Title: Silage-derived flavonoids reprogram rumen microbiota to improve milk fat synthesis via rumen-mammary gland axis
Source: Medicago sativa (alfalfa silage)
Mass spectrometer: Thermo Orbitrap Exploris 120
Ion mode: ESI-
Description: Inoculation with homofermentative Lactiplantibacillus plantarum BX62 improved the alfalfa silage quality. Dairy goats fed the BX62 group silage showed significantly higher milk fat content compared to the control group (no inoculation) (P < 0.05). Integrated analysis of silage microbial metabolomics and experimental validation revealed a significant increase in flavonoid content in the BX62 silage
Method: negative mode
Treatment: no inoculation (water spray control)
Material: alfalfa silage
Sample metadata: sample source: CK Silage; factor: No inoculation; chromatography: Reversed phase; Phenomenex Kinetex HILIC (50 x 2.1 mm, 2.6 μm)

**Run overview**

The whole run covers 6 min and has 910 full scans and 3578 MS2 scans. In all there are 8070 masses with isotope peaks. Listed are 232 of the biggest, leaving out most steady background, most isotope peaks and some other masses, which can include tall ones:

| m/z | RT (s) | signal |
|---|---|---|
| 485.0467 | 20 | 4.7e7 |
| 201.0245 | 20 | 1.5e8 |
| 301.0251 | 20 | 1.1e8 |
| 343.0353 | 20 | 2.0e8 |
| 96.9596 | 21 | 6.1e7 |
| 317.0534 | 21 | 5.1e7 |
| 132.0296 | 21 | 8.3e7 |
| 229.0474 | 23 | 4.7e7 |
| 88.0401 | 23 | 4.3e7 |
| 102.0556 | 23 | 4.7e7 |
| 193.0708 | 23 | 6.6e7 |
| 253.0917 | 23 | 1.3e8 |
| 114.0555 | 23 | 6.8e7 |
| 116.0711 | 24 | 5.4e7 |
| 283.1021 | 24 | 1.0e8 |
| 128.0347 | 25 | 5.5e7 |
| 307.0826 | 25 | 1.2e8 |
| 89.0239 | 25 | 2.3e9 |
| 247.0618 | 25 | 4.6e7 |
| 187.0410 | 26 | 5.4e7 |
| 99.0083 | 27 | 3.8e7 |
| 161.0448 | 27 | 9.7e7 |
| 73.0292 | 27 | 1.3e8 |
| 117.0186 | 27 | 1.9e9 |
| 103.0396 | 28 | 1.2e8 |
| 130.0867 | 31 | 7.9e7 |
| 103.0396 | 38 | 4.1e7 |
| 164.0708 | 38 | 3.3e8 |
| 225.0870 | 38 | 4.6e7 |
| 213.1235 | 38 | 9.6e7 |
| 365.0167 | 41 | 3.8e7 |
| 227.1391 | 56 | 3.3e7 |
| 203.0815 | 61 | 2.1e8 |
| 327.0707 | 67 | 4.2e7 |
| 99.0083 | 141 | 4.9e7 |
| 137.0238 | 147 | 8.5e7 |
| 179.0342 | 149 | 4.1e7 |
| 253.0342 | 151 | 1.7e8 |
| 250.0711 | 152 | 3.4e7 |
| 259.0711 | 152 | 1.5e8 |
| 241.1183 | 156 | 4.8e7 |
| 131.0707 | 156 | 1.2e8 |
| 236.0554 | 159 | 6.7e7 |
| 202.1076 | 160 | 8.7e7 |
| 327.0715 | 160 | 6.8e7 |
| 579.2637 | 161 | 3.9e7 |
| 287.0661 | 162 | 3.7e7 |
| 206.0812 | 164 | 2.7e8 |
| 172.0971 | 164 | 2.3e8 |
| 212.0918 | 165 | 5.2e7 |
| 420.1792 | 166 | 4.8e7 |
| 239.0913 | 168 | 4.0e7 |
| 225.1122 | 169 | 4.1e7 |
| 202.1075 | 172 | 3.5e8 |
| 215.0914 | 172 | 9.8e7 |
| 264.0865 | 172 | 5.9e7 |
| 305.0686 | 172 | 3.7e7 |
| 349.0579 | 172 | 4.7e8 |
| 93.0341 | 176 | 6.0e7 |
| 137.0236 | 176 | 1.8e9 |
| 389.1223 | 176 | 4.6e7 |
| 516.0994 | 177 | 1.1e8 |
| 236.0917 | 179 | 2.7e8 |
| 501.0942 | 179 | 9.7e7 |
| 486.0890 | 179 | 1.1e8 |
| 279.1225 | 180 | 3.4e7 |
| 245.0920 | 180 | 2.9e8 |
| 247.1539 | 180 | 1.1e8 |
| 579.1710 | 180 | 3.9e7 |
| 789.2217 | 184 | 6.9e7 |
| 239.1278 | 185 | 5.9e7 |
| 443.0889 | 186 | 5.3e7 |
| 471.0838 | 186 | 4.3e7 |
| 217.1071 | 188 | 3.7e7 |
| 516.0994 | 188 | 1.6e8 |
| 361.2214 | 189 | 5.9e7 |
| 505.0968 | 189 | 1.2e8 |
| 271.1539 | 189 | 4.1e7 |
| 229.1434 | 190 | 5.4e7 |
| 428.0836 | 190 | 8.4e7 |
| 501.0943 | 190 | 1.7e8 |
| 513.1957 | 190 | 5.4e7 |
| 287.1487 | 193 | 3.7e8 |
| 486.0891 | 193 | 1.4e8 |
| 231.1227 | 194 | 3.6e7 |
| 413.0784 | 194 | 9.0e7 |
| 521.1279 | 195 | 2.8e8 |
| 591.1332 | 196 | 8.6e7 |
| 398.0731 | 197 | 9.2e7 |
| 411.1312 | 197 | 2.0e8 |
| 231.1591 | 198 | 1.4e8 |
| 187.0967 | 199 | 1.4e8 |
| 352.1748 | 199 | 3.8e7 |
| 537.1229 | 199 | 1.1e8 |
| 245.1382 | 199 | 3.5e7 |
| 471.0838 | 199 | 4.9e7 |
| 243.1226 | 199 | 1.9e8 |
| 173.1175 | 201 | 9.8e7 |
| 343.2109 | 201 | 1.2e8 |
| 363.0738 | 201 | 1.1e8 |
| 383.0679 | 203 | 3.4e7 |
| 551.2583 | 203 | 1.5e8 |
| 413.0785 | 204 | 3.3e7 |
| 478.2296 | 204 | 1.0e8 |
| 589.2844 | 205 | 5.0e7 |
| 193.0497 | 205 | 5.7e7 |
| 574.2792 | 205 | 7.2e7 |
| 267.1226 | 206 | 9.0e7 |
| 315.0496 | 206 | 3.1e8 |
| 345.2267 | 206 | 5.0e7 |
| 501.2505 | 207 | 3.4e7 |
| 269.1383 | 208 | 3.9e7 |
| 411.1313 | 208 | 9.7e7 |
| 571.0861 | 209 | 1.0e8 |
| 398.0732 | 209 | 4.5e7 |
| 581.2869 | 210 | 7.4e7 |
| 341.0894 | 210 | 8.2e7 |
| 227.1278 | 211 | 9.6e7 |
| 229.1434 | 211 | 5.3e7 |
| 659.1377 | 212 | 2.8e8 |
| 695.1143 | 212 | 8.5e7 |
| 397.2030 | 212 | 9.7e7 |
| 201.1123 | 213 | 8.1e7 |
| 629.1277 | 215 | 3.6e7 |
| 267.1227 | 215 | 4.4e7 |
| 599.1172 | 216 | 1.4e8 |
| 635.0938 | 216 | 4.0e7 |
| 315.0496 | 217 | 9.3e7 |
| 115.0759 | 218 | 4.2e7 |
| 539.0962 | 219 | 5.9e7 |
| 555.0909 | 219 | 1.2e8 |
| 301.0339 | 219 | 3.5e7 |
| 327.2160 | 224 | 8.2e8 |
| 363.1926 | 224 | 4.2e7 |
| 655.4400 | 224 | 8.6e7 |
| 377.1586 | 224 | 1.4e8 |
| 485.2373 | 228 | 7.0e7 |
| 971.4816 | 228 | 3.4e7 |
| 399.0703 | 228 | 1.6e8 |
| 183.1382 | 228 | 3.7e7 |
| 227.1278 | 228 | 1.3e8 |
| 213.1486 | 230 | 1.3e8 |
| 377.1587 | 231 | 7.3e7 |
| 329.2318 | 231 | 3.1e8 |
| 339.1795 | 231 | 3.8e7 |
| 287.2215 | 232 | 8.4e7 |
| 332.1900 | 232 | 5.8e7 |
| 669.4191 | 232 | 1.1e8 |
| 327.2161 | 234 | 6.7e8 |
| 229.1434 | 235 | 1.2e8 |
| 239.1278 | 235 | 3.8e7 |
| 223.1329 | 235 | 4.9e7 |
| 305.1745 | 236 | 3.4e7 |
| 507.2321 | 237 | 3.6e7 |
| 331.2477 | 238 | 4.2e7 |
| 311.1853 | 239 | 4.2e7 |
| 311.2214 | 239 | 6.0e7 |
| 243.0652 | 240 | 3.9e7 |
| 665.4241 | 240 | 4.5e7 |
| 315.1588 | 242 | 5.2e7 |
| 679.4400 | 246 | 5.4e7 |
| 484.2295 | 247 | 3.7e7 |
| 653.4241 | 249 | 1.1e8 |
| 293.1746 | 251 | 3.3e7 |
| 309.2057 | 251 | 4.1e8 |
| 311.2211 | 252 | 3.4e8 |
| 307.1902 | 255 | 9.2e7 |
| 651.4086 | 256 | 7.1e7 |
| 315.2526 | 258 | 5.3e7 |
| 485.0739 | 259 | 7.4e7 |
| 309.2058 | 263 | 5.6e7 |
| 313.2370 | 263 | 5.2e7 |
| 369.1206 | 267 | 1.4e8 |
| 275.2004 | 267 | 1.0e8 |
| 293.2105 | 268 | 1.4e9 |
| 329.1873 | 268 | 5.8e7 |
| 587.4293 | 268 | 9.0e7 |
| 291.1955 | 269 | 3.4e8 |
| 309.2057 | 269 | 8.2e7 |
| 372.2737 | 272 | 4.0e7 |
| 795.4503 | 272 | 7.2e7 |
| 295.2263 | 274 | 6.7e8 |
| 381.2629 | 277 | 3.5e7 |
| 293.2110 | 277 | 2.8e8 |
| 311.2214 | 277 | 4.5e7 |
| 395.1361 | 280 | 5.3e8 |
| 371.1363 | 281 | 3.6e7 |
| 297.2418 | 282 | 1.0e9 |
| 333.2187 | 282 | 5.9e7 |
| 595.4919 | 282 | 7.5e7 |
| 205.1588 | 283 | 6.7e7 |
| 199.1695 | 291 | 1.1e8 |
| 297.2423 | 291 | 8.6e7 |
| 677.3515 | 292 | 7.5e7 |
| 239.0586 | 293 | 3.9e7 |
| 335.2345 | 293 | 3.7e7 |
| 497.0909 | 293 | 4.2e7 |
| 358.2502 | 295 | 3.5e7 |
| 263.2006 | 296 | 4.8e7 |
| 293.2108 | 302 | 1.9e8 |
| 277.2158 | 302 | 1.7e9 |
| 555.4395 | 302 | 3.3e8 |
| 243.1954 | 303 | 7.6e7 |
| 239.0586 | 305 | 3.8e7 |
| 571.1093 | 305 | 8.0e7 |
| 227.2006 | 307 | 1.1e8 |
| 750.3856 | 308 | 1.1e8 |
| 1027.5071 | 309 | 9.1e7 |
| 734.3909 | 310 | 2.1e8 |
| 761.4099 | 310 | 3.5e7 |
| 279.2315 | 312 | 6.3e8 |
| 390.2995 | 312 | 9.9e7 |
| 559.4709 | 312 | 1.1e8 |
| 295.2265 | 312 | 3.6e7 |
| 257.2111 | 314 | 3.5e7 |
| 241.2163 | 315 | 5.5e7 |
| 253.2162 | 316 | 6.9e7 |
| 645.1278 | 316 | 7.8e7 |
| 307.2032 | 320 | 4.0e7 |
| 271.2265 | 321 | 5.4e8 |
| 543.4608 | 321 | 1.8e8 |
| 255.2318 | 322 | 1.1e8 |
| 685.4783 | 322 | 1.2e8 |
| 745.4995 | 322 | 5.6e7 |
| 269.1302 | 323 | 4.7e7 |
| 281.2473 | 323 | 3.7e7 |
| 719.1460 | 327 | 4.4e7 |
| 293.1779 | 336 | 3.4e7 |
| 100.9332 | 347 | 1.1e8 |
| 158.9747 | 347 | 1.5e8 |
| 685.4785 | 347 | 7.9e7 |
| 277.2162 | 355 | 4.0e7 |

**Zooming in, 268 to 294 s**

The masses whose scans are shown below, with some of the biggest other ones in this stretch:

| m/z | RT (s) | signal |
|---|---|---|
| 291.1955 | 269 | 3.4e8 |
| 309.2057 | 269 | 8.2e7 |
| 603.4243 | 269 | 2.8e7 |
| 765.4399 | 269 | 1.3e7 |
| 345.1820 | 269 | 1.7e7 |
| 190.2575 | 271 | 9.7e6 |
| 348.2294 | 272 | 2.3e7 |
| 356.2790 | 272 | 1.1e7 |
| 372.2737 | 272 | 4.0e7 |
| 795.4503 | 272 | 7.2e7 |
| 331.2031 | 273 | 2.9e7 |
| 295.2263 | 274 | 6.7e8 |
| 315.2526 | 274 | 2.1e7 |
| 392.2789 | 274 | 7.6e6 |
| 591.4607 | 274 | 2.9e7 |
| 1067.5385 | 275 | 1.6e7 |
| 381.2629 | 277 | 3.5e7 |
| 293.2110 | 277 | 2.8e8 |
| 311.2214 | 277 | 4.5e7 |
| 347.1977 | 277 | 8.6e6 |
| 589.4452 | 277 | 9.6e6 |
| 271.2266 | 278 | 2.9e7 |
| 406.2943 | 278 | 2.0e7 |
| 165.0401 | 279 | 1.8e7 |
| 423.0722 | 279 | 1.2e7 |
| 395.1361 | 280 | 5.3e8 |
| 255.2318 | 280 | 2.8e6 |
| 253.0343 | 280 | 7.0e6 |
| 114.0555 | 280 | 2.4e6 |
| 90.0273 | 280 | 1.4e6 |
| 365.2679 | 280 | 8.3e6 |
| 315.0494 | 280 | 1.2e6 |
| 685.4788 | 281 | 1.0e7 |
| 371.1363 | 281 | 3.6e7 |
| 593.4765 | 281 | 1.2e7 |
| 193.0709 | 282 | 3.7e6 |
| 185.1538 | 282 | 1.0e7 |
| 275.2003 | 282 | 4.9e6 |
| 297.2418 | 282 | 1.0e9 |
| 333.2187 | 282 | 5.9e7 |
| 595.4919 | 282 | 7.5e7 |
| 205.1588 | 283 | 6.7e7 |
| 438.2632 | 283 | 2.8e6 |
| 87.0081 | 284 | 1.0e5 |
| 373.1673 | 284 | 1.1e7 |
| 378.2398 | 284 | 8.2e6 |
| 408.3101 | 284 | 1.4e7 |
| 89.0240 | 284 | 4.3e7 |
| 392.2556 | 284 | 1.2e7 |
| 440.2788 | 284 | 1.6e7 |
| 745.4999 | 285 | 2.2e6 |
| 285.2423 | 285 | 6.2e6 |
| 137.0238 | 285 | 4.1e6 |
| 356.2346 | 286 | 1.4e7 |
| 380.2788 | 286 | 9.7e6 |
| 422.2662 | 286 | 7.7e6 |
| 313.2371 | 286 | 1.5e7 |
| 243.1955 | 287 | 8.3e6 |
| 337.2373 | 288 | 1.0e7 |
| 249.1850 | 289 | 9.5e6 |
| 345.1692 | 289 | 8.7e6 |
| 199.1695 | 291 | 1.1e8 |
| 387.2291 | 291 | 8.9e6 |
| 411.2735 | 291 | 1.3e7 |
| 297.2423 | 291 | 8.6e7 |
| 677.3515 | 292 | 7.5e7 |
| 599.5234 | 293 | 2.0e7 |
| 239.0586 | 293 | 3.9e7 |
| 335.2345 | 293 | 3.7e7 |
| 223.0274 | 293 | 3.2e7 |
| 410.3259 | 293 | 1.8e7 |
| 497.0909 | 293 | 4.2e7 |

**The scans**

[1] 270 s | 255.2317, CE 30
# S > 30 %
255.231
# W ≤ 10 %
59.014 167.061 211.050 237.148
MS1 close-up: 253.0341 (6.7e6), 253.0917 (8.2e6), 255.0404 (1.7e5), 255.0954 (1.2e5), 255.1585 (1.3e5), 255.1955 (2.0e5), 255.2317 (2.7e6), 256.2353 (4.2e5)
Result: C16H31O2-; most likely C16H32O2 as [M-H]-. No structure assigned.

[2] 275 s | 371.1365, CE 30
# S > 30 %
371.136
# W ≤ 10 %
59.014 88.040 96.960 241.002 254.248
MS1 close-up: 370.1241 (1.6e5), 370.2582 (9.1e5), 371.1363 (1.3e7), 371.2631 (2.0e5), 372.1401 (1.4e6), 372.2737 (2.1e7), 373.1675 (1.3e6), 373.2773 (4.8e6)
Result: Best ion formula, uncertain: C14H27O9S-. (p = 0.77).
Chance of each structure for C14H28O9S [M-H]-:
  CCCC(CCC)COC1OC(CO)C(O)C(OS(=O)(=O)O)C1O 0.37
  CCCC(CCC)COC1OC(COS(=O)(=O)O)C(O)C(O)C1O 0.09
  CCCCCCCCOC1OC(COS(=O)(=O)O)C(O)C(O)C1O 0.05
  CCCCCCCCC1(OS(=O)(=O)O)OC(CO)C(O)C(O)C1O 0.04
  not listed 0.45

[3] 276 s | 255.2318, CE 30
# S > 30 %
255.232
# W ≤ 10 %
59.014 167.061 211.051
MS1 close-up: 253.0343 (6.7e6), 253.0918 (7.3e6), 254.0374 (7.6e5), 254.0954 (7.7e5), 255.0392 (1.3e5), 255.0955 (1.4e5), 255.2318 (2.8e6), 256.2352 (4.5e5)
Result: C16H31O2-; most likely C16H32O2 as [M-H]-. No structure assigned.

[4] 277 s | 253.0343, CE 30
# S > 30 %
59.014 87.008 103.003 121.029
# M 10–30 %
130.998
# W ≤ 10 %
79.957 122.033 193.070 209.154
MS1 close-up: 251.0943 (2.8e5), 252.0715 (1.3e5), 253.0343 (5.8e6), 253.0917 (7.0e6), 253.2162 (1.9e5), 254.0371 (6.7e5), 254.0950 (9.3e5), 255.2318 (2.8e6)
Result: Fragment formulas: 121.029 C7H5O2-, 103.003 C3H3O4-, 59.014 C2H3O2-. Tentatively Benzoyl meso-tartaric acid, O=C(OC(C(=O)O)C(O)C(=O)O)c1ccccc1 (C11H10O7, [M-H]-). (p = 0.67) Class: Benzene and substituted derivatives. The spectrum may be mixed.
Chance of each structure for C11H10O7 [M-H]-:
  Benzoyl meso-tartaric acid, O=C(OC(C(=O)O)C(O)C(=O)O)c1ccccc1 0.67
  4-benzoyloxy-2,3-dihydroxy-4-oxobutanoic acid, O=C(OC(=O)C(O)C(O)C(=O)O)c1ccccc1 0.08
  not listed 0.25

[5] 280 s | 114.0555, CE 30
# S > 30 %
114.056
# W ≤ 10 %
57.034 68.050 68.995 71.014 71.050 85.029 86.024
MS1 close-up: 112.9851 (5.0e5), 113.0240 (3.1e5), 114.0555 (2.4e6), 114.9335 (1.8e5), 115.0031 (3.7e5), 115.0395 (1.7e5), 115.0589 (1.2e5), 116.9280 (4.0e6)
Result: Ion formula C5H8NO2-; adduct and structure open. (p = 1.00)

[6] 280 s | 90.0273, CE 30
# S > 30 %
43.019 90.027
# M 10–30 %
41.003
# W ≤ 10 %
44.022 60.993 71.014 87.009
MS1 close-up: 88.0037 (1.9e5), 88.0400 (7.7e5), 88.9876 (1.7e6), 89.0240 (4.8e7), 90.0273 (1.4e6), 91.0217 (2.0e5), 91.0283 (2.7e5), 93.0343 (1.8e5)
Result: Ion formula C3H5O3-; adduct and structure open. What was isolated is the M+1 isotope of that ion. (p = 0.98)

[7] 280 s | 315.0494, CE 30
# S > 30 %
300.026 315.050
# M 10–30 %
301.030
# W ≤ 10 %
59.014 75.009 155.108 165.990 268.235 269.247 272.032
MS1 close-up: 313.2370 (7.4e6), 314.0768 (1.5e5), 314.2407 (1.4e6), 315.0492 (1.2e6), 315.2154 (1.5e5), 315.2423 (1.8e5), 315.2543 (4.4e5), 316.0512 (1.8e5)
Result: Ion formula C16H11O7-; adduct and structure open. (p = 1.00)

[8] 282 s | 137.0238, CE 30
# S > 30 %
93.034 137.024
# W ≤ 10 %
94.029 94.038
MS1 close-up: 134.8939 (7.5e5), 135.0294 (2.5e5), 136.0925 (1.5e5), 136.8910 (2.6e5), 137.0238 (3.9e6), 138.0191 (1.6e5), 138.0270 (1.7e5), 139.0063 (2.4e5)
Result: C7H5O3-; most likely C7H6O3 as [M-H]-. No structure assigned. (p = 0.99).
Chance of each structure for C7H6O3 [M-H]-:
  4-Hydroxybenzoic acid, O=C(O)c1ccc(O)cc1 0.24
  Salicylic acid, O=C(O)c1ccccc1O 0.15
  3-oxocyclohexa-1,4-diene-1-carboxylic acid, O=C1C=CCC(C(=O)O)=C1 0.03
  not listed 0.58

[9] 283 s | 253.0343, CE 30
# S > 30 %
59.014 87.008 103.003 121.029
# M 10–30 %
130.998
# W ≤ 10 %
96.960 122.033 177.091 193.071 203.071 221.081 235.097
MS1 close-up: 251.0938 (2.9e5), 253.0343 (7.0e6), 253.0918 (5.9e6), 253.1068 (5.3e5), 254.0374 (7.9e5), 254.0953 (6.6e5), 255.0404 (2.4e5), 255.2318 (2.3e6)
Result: Ion formula C11H9O7-; adduct and structure open. (p = 1.00)

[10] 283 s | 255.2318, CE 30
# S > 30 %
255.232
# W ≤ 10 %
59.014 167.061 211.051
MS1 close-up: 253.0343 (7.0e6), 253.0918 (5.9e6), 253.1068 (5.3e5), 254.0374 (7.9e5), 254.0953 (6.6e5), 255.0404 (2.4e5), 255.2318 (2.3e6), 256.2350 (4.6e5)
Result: C16H31O2-; most likely C16H32O2 as [M-H]-. No structure assigned.

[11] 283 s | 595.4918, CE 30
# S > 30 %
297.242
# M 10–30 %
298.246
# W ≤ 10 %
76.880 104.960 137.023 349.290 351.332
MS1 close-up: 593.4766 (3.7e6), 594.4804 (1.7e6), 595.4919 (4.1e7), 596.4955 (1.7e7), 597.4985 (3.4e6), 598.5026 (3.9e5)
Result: Ion formula C36H67O6-; adduct and structure open. (p = 0.92)

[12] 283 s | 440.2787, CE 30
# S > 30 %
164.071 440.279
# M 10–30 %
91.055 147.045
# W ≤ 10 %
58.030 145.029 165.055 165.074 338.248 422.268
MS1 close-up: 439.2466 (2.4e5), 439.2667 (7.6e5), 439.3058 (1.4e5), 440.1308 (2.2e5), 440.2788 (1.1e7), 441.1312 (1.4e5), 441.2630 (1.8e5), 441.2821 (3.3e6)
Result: C27H38NO4-; most likely C27H39NO4 as [M-H]-. No structure assigned. (p = 0.98) Class: Carboxylic acids and derivatives.

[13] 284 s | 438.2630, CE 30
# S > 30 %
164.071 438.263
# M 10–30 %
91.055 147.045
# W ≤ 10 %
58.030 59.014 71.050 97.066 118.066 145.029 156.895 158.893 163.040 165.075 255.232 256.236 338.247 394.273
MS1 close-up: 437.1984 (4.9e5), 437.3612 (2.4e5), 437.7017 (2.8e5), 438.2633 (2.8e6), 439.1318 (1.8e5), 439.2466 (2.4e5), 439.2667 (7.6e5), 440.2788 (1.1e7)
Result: Ion formula C27H36NO4-; adduct and structure open. (p = 0.98)

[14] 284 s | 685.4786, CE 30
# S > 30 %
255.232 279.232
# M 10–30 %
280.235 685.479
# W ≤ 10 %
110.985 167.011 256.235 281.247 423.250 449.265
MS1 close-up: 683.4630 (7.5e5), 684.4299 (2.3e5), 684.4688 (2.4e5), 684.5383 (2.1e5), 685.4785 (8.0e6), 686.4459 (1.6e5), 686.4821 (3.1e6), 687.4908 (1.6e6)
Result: Peaks explained: 279.232 C18H31O2-, 255.232 C16H31O2-. C38H70O8P-; most likely C38H71O8P as [M-H]-. No structure assigned. (p = 1.00).
Chance of each structure for C38H71O8P [M-H]-:
  CCCCCC=CCC=CCCCCCCCC(=O)OCC(COP(=O)(O)OC)OC(=O)CCCCCCCCCCCCCCC (in silico) 0.13
  CCCCCCC=CCCCCCCCC(=O)OCC(COP(=O)(O)OC)OC(=O)CCCCCCCC=CCCCCCCCC 0.11
  CCCCCCCC=CCCCCCCCC(=O)OCC(COP(=O)(O)OC)OC(=O)CCCCCCCC=CCCCCCCC 0.04
  not listed 0.72

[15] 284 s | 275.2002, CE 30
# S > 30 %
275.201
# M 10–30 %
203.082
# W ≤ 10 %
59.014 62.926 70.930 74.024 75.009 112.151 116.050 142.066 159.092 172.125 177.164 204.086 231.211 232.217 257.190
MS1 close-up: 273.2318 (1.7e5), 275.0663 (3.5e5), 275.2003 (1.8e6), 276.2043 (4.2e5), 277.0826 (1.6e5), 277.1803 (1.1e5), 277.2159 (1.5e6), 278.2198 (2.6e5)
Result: Assigned product ions: 231.211 C17H27-, 177.164 C13H21-, 59.014 C2H3O2-. Ion formula C18H27O2-; adduct and structure open.

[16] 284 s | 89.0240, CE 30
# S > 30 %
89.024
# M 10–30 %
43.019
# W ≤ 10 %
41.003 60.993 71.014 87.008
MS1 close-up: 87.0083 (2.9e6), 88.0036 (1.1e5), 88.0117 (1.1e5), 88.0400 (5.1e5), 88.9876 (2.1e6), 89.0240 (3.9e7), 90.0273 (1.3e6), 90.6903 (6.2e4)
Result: Fragments: 71.014 C3H3O2-, 60.993 CHO3-, 43.019 C2H3O-, 41.003 C2HO-. Ion formula C3H5O3-; adduct and structure open. (p = 1.00)

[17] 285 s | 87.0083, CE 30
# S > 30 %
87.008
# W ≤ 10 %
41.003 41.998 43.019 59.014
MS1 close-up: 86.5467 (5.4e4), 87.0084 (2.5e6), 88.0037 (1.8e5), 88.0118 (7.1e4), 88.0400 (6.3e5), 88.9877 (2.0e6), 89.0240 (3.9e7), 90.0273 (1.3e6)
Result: Fragment formulas: 59.014 C2H3O2-, 43.019 C2H3O-, 41.003 C2HO-. Ion formula C3H3O3-; adduct and structure open. (p = 1.00)

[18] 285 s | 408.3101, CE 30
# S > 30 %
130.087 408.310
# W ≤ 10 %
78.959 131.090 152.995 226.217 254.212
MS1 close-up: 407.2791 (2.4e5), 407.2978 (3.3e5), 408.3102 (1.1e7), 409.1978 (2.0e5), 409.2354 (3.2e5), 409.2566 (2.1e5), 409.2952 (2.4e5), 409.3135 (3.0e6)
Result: C24H42NO4-; most likely C24H43NO4 as [M-H]-. No structure assigned. (p = 0.98) Class: Carboxylic acids and derivatives.

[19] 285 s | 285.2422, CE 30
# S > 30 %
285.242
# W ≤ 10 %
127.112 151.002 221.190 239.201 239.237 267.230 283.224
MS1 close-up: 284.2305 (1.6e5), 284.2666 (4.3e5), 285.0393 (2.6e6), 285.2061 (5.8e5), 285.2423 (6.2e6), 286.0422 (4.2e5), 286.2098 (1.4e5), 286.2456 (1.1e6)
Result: Ion formula C17H33O3-; adduct and structure open. (p = 1.00) Class: Fatty Acyls.

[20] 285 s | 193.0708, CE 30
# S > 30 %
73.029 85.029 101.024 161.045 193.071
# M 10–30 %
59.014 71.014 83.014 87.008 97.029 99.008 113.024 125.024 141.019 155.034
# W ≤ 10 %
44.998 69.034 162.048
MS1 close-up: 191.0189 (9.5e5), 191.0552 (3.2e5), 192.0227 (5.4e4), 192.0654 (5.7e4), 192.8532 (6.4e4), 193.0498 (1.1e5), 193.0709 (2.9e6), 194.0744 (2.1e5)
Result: [M-H]- of C7H14O6. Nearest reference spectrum Quebrachitol, COC1C(O)C(O)C(O)C(O)C1O; the fit is partial, so an isomer is as likely. Stereochemistry is not determined.

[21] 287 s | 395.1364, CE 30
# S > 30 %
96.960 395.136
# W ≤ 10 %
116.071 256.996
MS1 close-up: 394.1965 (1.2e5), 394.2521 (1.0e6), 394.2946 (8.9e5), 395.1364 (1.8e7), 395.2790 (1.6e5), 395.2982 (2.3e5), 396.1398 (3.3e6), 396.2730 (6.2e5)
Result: C16H27O9S-; most likely C16H28O9S as [M-H]-. No structure assigned. (p = 0.85).
Chance of each structure for C16H28O9S [M-H]-:
  C=CC(C)(CCC=C(C)C)OC1OC(COS(=O)(=O)O)C(O)C(O)C1O (in silico) 0.08
  CC(C)=CCCC(C)=CCOC1OC(COS(=O)(=O)O)C(O)C(O)C1O (in silico) 0.07
  not listed 0.85

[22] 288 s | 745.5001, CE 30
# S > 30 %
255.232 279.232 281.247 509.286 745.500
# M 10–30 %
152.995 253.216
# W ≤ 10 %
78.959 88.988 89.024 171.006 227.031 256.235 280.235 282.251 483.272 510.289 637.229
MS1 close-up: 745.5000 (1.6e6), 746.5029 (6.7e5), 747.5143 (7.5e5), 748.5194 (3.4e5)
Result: Assigned ions: 509.286 C24H46O9P-, 281.247 C18H33O2-, 279.232 C18H31O2-. Lipid: PG 16:0_18:2 (C40H75O10P, [M-H]-).

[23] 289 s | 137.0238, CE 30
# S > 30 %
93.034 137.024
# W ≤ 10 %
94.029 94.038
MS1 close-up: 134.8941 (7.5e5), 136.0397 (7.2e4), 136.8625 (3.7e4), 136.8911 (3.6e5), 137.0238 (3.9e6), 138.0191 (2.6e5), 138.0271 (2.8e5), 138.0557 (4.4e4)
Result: C7H5O3-; most likely C7H6O3 as [M-H]-. No structure assigned. (p = 0.99).
Chance of each structure for C7H6O3 [M-H]-:
  4-Hydroxybenzoic acid, O=C(O)c1ccc(O)cc1 0.24
  Salicylic acid, O=C(O)c1ccccc1O 0.15
  3-oxocyclohexa-1,4-diene-1-carboxylic acid, O=C1C=CCC(C(=O)O)=C1 0.03
  not listed 0.58

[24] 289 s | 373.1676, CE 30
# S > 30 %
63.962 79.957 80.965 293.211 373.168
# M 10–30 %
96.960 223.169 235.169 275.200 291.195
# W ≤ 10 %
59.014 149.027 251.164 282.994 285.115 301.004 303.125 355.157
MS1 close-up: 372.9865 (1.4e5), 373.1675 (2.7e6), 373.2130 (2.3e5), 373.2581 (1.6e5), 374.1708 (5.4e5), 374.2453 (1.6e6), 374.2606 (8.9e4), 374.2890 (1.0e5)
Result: C18H29O6S-; most likely C18H30O6S as [M-H]-. No structure assigned. (p = 0.99)

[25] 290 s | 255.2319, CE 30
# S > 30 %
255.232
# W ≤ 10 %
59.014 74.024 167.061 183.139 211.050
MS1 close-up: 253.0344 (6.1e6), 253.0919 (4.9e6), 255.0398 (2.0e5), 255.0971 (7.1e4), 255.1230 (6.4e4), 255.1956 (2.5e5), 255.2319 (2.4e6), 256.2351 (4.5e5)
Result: Ion formula C16H31O2-; adduct and structure open. May be an in-source fragment. (p = 0.97)

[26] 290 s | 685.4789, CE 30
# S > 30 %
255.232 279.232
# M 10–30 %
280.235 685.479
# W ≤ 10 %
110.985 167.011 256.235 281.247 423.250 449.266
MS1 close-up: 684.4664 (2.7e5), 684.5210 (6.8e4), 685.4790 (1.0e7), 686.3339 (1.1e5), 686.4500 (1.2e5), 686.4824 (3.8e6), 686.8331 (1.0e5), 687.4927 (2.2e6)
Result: C38H70O8P-; most likely C38H71O8P as [M-H]-. No structure assigned. (p = 1.00).
Chance of each structure for C38H71O8P [M-H]-:
  CCCCCC=CCC=CCCCCCCCC(=O)OCC(COP(=O)(O)OC)OC(=O)CCCCCCCCCCCCCCC (in silico) 0.13
  CCCCCCC=CCCCCCCCC(=O)OCC(COP(=O)(O)OC)OC(=O)CCCCCCCC=CCCCCCCCC 0.11
  CCCCCCCC=CCCCCCCCC(=O)OCC(COP(=O)(O)OC)OC(=O)CCCCCCCC=CCCCCCCC 0.04
  not listed 0.72

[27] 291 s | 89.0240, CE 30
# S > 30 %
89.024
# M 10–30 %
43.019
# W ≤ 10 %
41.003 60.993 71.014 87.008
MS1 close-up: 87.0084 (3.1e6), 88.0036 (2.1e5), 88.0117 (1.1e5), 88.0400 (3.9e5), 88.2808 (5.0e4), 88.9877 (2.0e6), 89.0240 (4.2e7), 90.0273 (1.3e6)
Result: Ion formula C3H5O3-; adduct and structure open. (p = 1.00)

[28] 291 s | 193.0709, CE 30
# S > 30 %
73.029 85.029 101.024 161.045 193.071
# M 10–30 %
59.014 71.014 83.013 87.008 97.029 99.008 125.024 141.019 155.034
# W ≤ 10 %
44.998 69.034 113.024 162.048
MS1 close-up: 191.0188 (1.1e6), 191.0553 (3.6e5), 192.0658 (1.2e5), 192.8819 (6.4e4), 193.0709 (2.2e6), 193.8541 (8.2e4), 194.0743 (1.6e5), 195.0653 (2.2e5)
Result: Fragment formulas: 161.045 C6H9O5-, 101.024 C4H5O3-. Tentative: Quebrachitol (C7H14O6, [M-H]-), OC1C(O)C(O)C(O)C(O)C1OC, or a close isomer. (Organic oxygen compounds / Organooxygen compounds)

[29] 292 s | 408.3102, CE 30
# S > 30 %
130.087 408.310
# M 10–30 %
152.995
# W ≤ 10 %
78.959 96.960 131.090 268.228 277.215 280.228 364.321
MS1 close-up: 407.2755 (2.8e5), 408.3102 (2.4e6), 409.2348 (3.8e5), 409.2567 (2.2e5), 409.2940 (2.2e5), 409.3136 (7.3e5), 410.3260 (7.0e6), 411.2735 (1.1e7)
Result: C24H42NO4-; most likely C24H43NO4 as [M-H]-. No structure assigned. (p = 0.96) Class: Carboxylic acids and derivatives.

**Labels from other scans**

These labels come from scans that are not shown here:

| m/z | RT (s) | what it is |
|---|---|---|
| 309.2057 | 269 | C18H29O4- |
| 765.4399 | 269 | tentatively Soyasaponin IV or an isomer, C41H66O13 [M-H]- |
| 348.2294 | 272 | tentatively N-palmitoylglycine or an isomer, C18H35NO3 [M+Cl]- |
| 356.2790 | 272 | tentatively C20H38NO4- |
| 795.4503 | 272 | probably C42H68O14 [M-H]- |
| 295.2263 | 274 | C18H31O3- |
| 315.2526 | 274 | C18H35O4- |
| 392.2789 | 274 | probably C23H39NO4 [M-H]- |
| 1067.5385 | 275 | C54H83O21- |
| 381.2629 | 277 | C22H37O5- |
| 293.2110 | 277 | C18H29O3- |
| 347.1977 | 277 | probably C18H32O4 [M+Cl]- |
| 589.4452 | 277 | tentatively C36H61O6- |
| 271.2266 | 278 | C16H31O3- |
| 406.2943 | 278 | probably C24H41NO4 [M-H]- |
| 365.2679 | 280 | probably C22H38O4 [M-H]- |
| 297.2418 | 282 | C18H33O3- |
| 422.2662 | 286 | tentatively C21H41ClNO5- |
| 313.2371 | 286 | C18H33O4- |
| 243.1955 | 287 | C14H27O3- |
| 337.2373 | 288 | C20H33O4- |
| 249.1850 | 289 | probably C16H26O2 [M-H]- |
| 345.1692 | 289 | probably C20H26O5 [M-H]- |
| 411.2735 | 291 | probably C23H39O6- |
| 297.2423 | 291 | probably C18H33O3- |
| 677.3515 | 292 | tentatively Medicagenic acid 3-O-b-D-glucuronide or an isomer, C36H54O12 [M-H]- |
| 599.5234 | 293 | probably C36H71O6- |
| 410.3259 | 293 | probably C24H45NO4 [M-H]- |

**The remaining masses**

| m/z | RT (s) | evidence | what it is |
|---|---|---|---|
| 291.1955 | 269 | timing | probably [M-H-H2O]- of the molecule that gives 309.2057 (C18H30O4) |
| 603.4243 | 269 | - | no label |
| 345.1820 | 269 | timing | probably [M+Cl]- of the molecule that gives 309.2057 (C18H30O4) |
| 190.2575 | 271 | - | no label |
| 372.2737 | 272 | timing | probably [M+CH3COO]- of the molecule that gives 348.2294 (tentatively N-palmitoylglycine or an isomer) |
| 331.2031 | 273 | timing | probably [M+Cl]- of the molecule that gives 295.2263 (C18H32O3) |
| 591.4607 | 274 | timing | probably [2M-H]- of the molecule that gives 295.2263 (C18H32O3) |
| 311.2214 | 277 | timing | probably [M-H]- of the molecule that gives 347.1977 (C18H32O4) |
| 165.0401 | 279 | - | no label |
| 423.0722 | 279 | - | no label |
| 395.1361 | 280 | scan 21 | probably C16H28O9S [M-H]- |
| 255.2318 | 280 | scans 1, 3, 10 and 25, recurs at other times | probably C16H32O2 [M-H]- (perhaps background, or a peak's tail) |
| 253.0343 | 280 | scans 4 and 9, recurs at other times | tentatively Benzoyl meso-tartaric acid, C11H10O7 [M-H]- (the spectrum may be mixed) (perhaps background, or a peak's tail) |
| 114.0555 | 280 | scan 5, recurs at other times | C5H8NO2- (perhaps background, or a peak's tail) |
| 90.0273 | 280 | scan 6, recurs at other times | perhaps an isotope peak of C3H5O3- (perhaps background, or a peak's tail) |
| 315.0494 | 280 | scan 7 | C16H11O7- |
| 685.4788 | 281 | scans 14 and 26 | probably C38H71O8P [M-H]- |
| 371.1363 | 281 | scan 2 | tentatively C14H27O9S- |
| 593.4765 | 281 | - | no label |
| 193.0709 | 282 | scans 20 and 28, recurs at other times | tentatively Quebrachitol or an isomer, C7H14O6 [M-H]- (perhaps background, or a peak's tail) |
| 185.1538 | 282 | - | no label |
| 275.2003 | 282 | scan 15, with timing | C18H27O2-, probably an in-source fragment of the molecule that gives 373.1673 (C18H30O6S) |
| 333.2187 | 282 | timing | probably [M+Cl]- of the molecule that gives 297.2418 (C18H34O3) |
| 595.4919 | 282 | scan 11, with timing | probably [2M-H]- of the molecule that gives 297.2418 (C18H34O3) |
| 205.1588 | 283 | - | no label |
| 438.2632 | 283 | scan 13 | C27H36NO4- |
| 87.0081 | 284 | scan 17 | C3H3O3- |
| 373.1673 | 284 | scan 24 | probably C18H30O6S [M-H]- |
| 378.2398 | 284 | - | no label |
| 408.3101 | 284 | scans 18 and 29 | probably C24H43NO4 [M-H]- |
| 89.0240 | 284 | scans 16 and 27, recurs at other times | C3H5O3- (perhaps background, or a peak's tail) |
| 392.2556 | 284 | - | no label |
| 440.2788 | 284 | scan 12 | probably C27H39NO4 [M-H]- |
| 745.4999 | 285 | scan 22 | PG 16:0_18:2 or its isomer BMP, C40H75O10P [M-H]- |
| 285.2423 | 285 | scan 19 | C17H33O3- |
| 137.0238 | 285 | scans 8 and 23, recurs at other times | probably C7H6O3 [M-H]- (perhaps background, or a peak's tail) |
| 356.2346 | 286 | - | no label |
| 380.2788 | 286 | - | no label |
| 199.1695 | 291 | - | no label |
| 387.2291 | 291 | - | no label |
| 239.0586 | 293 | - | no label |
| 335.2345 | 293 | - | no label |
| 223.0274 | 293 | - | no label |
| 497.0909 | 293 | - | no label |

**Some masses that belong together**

- At 269 s, 3 masses probably come from one molecule, C18H30O4: 309.2057 [M-H]-, 345.1820 [M+Cl]- and 291.1955 [M-H-H2O]-.
- At 272 s, 2 masses probably come from one molecule, tentatively N-palmitoylglycine or an isomer (C18H35NO3): 348.2294 [M+Cl]- and 372.2737 [M+CH3COO]-.
- At 274 s, 3 masses probably come from one molecule, C18H32O3: 295.2263 [M-H]-, 331.2031 [M+Cl]- and 591.4607 [2M-H]-.
- At 277 s, 2 masses probably come from one molecule, C18H32O4: 347.1977 [M+Cl]- and 311.2214 [M-H]-.
- At 282 s, 3 masses probably come from one molecule, C18H34O3: 297.2418 [M-H]-, 333.2187 [M+Cl]- and 595.4919 [2M-H]-.
- At 284 s, 2 masses probably come from one molecule, C18H30O6S: 373.1673 [M-H]- and 275.2003 fragment.